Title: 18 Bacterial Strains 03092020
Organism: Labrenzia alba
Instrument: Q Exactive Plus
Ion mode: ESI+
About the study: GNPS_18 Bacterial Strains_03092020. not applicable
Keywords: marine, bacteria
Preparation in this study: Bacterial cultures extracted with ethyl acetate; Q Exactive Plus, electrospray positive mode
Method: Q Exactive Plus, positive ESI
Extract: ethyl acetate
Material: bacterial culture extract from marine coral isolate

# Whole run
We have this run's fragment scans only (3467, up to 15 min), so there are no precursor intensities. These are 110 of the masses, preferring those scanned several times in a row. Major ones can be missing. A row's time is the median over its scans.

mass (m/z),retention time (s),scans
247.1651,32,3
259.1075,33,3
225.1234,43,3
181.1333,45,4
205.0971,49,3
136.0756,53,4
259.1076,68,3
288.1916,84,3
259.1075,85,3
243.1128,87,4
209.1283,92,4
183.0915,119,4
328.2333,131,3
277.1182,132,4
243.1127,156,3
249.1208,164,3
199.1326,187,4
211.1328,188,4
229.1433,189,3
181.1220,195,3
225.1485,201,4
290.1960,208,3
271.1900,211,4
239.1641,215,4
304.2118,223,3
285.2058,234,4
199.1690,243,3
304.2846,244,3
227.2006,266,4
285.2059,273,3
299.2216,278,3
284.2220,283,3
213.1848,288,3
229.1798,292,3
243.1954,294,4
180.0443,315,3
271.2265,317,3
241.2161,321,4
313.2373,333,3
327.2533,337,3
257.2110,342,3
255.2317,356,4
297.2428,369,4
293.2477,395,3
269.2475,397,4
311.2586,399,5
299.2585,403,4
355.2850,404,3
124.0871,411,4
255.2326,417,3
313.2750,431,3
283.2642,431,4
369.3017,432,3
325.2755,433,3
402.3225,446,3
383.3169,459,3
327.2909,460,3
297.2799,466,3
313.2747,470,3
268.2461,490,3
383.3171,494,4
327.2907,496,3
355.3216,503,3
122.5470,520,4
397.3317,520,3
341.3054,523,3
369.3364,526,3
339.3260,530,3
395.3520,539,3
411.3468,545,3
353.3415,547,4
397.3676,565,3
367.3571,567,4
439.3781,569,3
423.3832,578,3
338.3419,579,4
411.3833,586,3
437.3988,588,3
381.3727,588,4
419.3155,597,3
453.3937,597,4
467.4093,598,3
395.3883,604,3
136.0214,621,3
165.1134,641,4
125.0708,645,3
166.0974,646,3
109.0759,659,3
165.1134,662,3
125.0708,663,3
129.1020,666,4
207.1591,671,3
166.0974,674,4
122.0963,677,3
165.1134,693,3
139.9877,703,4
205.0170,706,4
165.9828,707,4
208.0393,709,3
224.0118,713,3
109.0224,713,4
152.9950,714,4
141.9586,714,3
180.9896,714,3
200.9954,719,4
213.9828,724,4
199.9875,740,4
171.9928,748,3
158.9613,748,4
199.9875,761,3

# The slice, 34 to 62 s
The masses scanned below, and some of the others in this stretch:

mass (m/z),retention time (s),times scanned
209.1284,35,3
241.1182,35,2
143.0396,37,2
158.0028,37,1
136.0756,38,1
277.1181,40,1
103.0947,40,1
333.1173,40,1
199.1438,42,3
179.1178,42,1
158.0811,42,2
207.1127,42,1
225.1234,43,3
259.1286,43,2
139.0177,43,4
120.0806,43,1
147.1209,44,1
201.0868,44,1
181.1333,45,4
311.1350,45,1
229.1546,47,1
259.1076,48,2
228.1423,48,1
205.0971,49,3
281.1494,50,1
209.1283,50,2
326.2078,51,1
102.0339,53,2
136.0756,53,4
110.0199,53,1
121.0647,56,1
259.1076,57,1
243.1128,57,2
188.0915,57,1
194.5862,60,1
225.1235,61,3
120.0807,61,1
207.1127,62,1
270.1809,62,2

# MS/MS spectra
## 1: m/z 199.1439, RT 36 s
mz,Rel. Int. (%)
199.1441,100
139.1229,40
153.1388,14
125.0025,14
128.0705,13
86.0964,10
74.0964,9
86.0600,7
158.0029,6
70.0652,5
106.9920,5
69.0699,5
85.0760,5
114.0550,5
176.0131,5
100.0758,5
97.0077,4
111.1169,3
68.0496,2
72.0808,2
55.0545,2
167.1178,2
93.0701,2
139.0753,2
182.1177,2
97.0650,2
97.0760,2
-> Tentative composition C10H19N2O2+.
Peak formulas, by exact mass:
199.1441: precursor
182.1177: C10H16NO2+ (NH3 lost)
167.1178: C9H15N2O+ (CH4O lost)
153.1388: C9H17N2+ (CH2O2 lost)
139.1229: C8H15N2+ (C2H4O2 lost)
139.0753: C8H11O2+ (C2H8N2 lost)
128.0705: C6H10NO2+ (C4H9N lost)
114.0550: C5H8NO2+ (C5H11N lost)
111.1169: C8H15+ (C2H4N2O2 lost)
100.0758: C5H10NO+ (C5H9NO lost)
97.0760: C5H9N2+
97.0650: C6H9O+
93.0701: C7H9+
86.0964: C5H12N+
86.0600: C4H8NO+
85.0760: C4H9N2+
74.0964: C4H12N+
72.0808: C4H10N+
70.0652: C4H8N+
69.0699: C5H9+
68.0496: C4H6N+
55.0545: C4H7+

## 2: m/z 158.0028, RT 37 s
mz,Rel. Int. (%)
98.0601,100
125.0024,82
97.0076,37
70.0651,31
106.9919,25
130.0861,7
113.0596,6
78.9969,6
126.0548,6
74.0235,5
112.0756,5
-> No confident formula. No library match.

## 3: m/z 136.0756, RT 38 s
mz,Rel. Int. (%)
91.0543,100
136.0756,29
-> Composition C8H10NO+; not identified further.
Peak formulas, by exact mass:
136.0756: precursor
91.0543: C7H7+ (CH3NO lost)

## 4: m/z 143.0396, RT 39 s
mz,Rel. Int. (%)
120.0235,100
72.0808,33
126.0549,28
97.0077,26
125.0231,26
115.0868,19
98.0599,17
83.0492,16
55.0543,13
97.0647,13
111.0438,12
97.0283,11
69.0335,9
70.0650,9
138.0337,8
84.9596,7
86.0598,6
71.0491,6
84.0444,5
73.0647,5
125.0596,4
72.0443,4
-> Low-mass fragments fit 83.0492 C5H7O+, 71.0491 C4H7O+, 70.0650 C4H8N+, 69.0335 C4H5O+. No confident formula. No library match.

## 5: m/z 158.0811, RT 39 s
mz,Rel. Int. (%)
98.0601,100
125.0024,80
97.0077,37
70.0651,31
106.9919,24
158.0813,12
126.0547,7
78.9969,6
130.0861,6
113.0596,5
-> Composition C7H12NO3+; not identified further.

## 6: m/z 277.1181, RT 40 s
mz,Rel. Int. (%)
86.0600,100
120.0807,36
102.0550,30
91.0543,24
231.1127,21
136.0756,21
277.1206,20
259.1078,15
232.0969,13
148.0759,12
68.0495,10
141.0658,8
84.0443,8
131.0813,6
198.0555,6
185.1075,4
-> Likely formula C14H16N2O4 ([M+H]+, ion C14H17N2O4+). Likely class: Carboxylic acids and derivatives.
Peak formulas, by exact mass:
277.1206: precursor
259.1078: C14H15N2O3+ (H2O lost)
232.0969: C13H14NO3+ (CH3NO lost)
231.1127: C13H15N2O2+ (CH2O2 lost)
198.0555: C12H8NO2+
185.1075: C12H13N2+ (C2H4O4 lost)
148.0759: C9H10NO+
141.0658: C6H9N2O2+
136.0756: C8H10NO+
131.0813: C5H11N2O2+
120.0807: C8H10N+
102.0550: C4H8NO2+
91.0543: C7H7+
86.0600: C4H8NO+
84.0443: C4H6NO+
68.0495: C4H6N+

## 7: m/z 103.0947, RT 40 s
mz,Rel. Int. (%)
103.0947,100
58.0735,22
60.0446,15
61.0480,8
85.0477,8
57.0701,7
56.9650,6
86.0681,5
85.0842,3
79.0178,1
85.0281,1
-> Composition C5H12NO+; not identified further. The selected precursor is its M+1 isotope peak.

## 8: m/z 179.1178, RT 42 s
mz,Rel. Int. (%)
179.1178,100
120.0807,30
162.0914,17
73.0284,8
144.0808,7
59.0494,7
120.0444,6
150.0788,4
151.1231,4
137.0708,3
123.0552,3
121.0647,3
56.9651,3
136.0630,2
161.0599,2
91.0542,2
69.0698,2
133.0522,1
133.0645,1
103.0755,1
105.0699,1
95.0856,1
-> Composition C10H15N2O+; not identified further.
Peak formulas, by exact mass:
179.1178: precursor
162.0914: C10H12NO+ (NH3 lost)
151.1231: C9H15N2+ (CO lost)
150.0788: C8H10N2O+•
144.0808: C10H10N+ (H2O + NH3 lost)
137.0708: C7H9N2O+ (C3H6 lost)
133.0645: C9H9O+ (CH6N2 lost)
123.0552: C6H7N2O+ (C4H8 lost)
121.0647: C8H9O+ (C2H6N2 lost)
120.0807: C8H10N+ (C2H5NO lost)
120.0444: C7H6NO+ (C3H9N lost)
105.0699: C8H9+ (C2H6N2O lost)
95.0856: C7H11+ (C3H4N2O lost)
91.0542: C7H7+ (C3H8N2O lost)
69.0698: C5H9+
59.0494: C3H7O+

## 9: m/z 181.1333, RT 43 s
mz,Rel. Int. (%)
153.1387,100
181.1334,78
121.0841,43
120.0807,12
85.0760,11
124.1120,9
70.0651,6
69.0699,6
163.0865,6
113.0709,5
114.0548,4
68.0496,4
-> Tentative composition C10H17N2O+.
Peak formulas, by exact mass:
181.1334: precursor
153.1387: C9H17N2+ (CO lost)
124.1120: C8H14N+ (C2H3NO lost)
120.0807: C8H10N+ (C2H7NO lost)
113.0709: C5H9N2O+ (C5H8 lost)
85.0760: C4H9N2+ (C6H8O lost)
70.0651: C4H8N+
69.0699: C5H9+
68.0496: C4H6N+

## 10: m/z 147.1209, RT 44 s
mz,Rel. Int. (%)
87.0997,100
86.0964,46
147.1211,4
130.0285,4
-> Composition C7H16NO2+; not identified further. The selected precursor is its M+1 isotope peak.

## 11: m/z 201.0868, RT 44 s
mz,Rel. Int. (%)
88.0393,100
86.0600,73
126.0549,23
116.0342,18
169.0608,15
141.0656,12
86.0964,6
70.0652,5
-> Composition C8H13N2O4+; not identified further. Likely class: Carboxylic acids and derivatives.
Peak formulas, by exact mass:
169.0608: C7H9N2O3+ (CH4O lost)
141.0656: C6H9N2O2+ (C2H4O2 lost)
126.0549: C6H8NO2+ (C2H5NO2 lost)
116.0342: C4H6NO3+ (C4H7NO lost)
88.0393: C3H6NO2+
86.0964: C5H12N+
86.0600: C4H8NO+
70.0652: C4H8N+

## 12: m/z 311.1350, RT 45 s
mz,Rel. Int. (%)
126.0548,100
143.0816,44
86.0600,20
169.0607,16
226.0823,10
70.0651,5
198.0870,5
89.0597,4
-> Likely formula C13H18N4O5 ([M+H]+, ion C13H19N4O5+).
Peak formulas, by exact mass:
226.0823: C9H12N3O4+ (C4H7NO lost)
198.0870: C8H12N3O3+
169.0607: C7H9N2O3+
143.0816: C6H11N2O2+
126.0548: C6H8NO2+
89.0597: C4H9O2+
86.0600: C4H8NO+
70.0651: C4H8N+

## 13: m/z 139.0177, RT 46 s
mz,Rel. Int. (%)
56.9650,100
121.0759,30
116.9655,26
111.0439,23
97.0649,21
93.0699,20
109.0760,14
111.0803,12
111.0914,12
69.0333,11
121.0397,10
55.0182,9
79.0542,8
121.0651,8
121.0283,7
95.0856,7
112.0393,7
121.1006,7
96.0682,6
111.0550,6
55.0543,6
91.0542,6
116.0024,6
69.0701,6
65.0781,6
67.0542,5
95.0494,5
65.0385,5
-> Likely inorganic or metal-containing ion. This scan alone may not settle the call.

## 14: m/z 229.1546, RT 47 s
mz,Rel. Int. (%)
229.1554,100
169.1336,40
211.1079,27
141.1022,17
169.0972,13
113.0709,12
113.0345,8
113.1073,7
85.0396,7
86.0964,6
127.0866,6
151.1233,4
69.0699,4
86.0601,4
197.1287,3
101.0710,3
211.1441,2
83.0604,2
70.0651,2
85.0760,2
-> Likely formula C11H20N2O3 ([M+H]+, ion C11H21N2O3+).
Peak formulas, by exact mass:
229.1554: precursor
211.1441: C11H19N2O2+ (H2O lost)
197.1287: C10H17N2O2+ (CH4O lost)
169.1336: C9H17N2O+ (C2H4O2 lost)
169.0972: C8H13N2O2+ (C3H8O lost)
151.1233: C9H15N2+ (C2H6O3 lost)
141.1022: C7H13N2O+ (C4H8O2 lost)
127.0866: C6H11N2O+
113.1073: C6H13N2+
113.0709: C5H9N2O+
113.0345: C4H5N2O2+
101.0710: C4H9N2O+
86.0964: C5H12N+
86.0601: C4H8NO+
85.0760: C4H9N2+
85.0396: C3H5N2O+
83.0604: C4H7N2+
70.0651: C4H8N+
69.0699: C5H9+

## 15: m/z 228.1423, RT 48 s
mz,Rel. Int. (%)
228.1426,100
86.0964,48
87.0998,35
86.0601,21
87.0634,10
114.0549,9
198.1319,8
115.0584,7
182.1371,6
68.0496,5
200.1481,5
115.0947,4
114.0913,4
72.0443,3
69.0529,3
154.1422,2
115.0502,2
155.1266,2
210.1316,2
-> Tentatively cyclo(L-Leu-L-4-Hyp), CC(C)CC1NC(=O)C2CC(O)CN2C1=O or a related isomer (C11H18N2O3, [M+H]+). Likely class: Carboxylic acids and derivatives. The selected precursor is its M+1 isotope peak.

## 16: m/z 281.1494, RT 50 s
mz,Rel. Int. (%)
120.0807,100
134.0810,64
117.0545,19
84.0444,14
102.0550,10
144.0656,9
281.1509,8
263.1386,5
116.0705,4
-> Likely formula C14H20N2O4 ([M+H]+, ion C14H21N2O4+). Likely class: Carboxylic acids and derivatives.
Peak formulas, by exact mass:
281.1509: precursor
263.1386: C14H19N2O3+ (H2O lost)
144.0656: C6H10NO3+
134.0810: C5H12NO3+
120.0807: C8H10N+
117.0545: C5H9O3+
116.0705: C5H10NO2+
102.0550: C4H8NO2+
84.0444: C4H6NO+
Structure candidates for C14H20N2O4 [M+H]+, most likely first:
COC(=O)C(NC(=O)C(N)Cc1ccccc1)C(C)O (in silico), p=0.21
not listed, p=0.79

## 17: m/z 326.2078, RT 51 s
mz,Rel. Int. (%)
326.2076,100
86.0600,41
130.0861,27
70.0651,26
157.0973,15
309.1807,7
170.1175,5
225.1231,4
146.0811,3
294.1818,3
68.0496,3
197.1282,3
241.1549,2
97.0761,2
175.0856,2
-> Tentative composition C16H28N3O4+.
Peak formulas, by exact mass:
326.2076: precursor
309.1807: C16H25N2O4+ (NH3 lost)
294.1818: C15H24N3O3+ (CH4O lost)
241.1549: C12H21N2O3+ (C4H7NO lost)
225.1231: C11H17N2O3+
197.1282: C10H17N2O2+
170.1175: C9H16NO2+
157.0973: C7H13N2O2+
146.0811: C6H12NO3+
130.0861: C6H12NO2+
97.0761: C5H9N2+
86.0600: C4H8NO+
70.0651: C4H8N+
68.0496: C4H6N+

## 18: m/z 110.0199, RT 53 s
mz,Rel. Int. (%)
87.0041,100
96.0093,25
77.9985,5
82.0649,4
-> Likely inorganic or metal-containing ion.

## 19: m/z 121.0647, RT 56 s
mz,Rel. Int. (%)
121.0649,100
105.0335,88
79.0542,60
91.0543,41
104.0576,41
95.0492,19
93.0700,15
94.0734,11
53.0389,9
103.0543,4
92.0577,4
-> Composition C8H9O+; not identified further.
Peak formulas, by exact mass:
121.0649: precursor
105.0335: C7H5O+ (CH4 lost)
103.0543: C8H7+ (H2O lost)
95.0492: C6H7O+ (C2H2 lost)
93.0700: C7H9+ (CO lost)
91.0543: C7H7+ (CH2O lost)
79.0542: C6H7+ (C2H2O lost)
53.0389: C4H5+ (C4H4O lost)

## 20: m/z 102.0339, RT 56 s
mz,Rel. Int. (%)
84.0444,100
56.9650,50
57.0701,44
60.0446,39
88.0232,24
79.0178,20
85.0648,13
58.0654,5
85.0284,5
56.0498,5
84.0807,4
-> No confident formula. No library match.

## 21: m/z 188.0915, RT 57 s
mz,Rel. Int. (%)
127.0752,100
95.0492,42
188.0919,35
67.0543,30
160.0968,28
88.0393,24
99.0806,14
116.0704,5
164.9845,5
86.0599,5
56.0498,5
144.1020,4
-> Composition C8H14NO4+; not identified further.
Peak formulas, by exact mass:
188.0919: precursor
160.0968: C7H14NO3+ (CO lost)
144.1020: C7H14NO2+ (CO2 lost)
127.0752: C7H11O2+ (CH3NO2 lost)
116.0704: C5H10NO2+ (C3H4O2 lost)
99.0806: C6H11O+ (C2H3NO3 lost)
95.0492: C6H7O+ (C2H7NO3 lost)
88.0393: C3H6NO2+
86.0599: C4H8NO+
67.0543: C5H7+
56.0498: C3H6N+

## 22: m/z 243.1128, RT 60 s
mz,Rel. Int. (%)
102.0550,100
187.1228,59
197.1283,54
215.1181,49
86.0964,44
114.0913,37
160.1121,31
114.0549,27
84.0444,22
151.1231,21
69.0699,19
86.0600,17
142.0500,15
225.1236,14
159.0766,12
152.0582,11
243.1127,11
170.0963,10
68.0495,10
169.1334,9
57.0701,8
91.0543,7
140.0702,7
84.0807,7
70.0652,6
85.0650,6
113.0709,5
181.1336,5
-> Composition C14H15N2O2+; not identified further.
Peak formulas, by exact mass:
243.1127: precursor
215.1181: C13H15N2O+ (CO lost)
187.1228: C12H15N2+ (C2O2 lost)
170.0963: C12H12N+ (C2H3NO2 lost)
160.1121: C11H14N+ (C3HNO2 lost)
152.0582: C7H8N2O2+•
140.0702: C7H10NO2+
114.0549: C5H8NO2+
113.0709: C5H9N2O+
102.0550: C4H8NO2+
91.0543: C7H7+
86.0600: C4H8NO+
85.0650: C5H9O+
84.0807: C5H10N+
84.0444: C4H6NO+
70.0652: C4H8N+
69.0699: C5H9+
68.0495: C4H6N+
57.0701: C4H9+
Structure candidates, most likely first:
cyclo(6,7-en-Pro-Phe), O=C1NC(Cc2ccccc2)C(=O)N2CCC=C12 as [M+H]+, p=0.47
cyclo(-L-Phe-D-6-Hyp), O=C1C(Cc2ccccc2)N=C(O)C2(O)CCCN12 as [M+H-H2O]+, p=0.08
3S-hydroxylcyclo(S-Pro-S-Phe), O=C1NC(Cc2ccccc2)C(=O)N2C(O)CCC12 as [M+H-H2O]+, p=0.04
not listed, p=0.41

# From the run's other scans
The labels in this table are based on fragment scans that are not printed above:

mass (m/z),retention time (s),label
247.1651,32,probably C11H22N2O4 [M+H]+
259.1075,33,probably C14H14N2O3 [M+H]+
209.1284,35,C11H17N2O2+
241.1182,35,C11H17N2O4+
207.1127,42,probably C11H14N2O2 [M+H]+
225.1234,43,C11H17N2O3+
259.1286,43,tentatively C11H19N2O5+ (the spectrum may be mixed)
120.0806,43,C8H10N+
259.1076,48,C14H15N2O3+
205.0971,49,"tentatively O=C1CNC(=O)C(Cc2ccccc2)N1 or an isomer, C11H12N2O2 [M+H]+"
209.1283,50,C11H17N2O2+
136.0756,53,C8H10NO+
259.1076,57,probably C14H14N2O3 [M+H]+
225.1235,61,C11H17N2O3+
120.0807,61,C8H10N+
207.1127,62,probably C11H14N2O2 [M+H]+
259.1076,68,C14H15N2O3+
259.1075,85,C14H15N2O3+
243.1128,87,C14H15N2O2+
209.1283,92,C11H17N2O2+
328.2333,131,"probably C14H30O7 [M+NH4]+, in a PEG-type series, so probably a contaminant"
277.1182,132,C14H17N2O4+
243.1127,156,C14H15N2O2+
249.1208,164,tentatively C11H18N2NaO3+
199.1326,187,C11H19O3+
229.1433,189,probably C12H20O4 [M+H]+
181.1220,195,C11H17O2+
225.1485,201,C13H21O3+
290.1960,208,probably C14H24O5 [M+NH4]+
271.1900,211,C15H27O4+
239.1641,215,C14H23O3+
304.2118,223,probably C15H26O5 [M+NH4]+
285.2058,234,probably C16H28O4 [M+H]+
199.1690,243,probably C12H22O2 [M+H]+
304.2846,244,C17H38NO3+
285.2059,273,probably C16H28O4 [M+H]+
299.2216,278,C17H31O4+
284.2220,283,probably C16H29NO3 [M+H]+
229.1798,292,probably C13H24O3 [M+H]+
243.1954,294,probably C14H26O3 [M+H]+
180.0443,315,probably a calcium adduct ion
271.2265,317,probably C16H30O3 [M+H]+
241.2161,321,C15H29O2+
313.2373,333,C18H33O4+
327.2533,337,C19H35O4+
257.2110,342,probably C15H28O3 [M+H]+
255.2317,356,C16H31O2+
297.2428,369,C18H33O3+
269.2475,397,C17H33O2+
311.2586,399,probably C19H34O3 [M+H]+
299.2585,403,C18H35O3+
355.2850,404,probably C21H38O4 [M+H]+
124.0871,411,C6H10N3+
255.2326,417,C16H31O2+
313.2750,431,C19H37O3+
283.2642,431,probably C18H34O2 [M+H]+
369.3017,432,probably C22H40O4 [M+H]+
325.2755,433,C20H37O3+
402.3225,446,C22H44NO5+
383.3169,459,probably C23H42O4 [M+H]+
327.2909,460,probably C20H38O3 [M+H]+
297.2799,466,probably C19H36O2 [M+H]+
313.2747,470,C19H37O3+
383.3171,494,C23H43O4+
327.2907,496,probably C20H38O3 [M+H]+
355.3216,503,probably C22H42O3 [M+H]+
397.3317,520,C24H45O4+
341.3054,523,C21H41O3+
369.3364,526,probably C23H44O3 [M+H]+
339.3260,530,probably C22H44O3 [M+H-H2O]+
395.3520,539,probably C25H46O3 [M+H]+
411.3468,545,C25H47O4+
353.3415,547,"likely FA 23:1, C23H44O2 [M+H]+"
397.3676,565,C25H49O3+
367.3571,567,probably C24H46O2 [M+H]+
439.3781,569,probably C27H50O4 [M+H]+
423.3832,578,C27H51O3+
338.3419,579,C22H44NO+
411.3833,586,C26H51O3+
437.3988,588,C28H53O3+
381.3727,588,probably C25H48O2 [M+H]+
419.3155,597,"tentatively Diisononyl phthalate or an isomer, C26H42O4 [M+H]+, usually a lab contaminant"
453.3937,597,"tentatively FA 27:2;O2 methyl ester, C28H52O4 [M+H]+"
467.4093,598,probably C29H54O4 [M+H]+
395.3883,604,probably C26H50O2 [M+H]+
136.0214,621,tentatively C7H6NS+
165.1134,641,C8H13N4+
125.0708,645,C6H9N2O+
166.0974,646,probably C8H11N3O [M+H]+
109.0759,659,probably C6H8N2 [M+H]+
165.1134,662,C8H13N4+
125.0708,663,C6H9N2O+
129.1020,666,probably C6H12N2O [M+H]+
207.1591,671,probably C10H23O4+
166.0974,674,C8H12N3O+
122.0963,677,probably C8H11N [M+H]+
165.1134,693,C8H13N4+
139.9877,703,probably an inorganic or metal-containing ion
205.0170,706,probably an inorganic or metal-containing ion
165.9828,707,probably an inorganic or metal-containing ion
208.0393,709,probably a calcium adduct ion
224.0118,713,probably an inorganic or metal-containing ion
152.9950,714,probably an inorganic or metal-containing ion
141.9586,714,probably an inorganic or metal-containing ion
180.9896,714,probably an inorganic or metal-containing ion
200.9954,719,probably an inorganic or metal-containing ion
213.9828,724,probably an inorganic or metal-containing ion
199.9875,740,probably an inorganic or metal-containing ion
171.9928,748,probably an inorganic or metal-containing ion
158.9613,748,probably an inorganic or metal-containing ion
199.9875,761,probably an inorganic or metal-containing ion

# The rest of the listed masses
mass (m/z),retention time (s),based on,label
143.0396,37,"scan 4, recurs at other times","unlabelled (perhaps background, or a peak's tail)"
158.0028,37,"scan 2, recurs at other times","unlabelled (perhaps background, or a peak's tail)"
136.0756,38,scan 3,C8H10NO+
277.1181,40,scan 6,probably C14H16N2O4 [M+H]+
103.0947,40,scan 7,perhaps an isotope peak of C5H12NO+
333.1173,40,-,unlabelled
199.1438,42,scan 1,tentatively C10H19N2O2+
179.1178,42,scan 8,C10H15N2O+
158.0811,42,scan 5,probably C7H12NO3+
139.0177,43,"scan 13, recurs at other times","probably an inorganic or metal-containing ion (perhaps background, or a peak's tail)"
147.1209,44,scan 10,perhaps an isotope peak of C7H16NO2+
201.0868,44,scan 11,C8H13N2O4+
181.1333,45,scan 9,tentatively C10H17N2O+
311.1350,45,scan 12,probably C13H18N4O5 [M+H]+
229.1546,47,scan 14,probably C11H20N2O3 [M+H]+
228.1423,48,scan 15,perhaps an isotope peak of C11H19N2O3+
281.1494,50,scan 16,probably C14H20N2O4 [M+H]+
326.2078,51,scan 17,tentatively C16H28N3O4+
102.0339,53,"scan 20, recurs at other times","unlabelled (perhaps background, or a peak's tail)"
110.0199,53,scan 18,probably an inorganic or metal-containing ion
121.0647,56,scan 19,C8H9O+
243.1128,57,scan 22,C14H15N2O2+
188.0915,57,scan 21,C8H14NO4+
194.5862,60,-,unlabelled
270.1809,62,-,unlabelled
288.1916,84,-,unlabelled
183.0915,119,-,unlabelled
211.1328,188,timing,probably [M+H-H2O]+ of the molecule that gives 229.1433 (C12H20O4)
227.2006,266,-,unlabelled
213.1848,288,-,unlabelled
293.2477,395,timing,probably [M+H-H2O]+ of the molecule that gives 311.2586 (C19H34O3)
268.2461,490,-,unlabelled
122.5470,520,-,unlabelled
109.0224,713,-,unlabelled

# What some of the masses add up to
- At 189 s, 2 masses probably come from one molecule, C12H20O4: 229.1433 [M+H]+ and 211.1328 [M+H-H2O]+.
- At 399 s, 2 masses probably come from one molecule, C19H34O3: 311.2586 [M+H]+ and 293.2477 [M+H-H2O]+.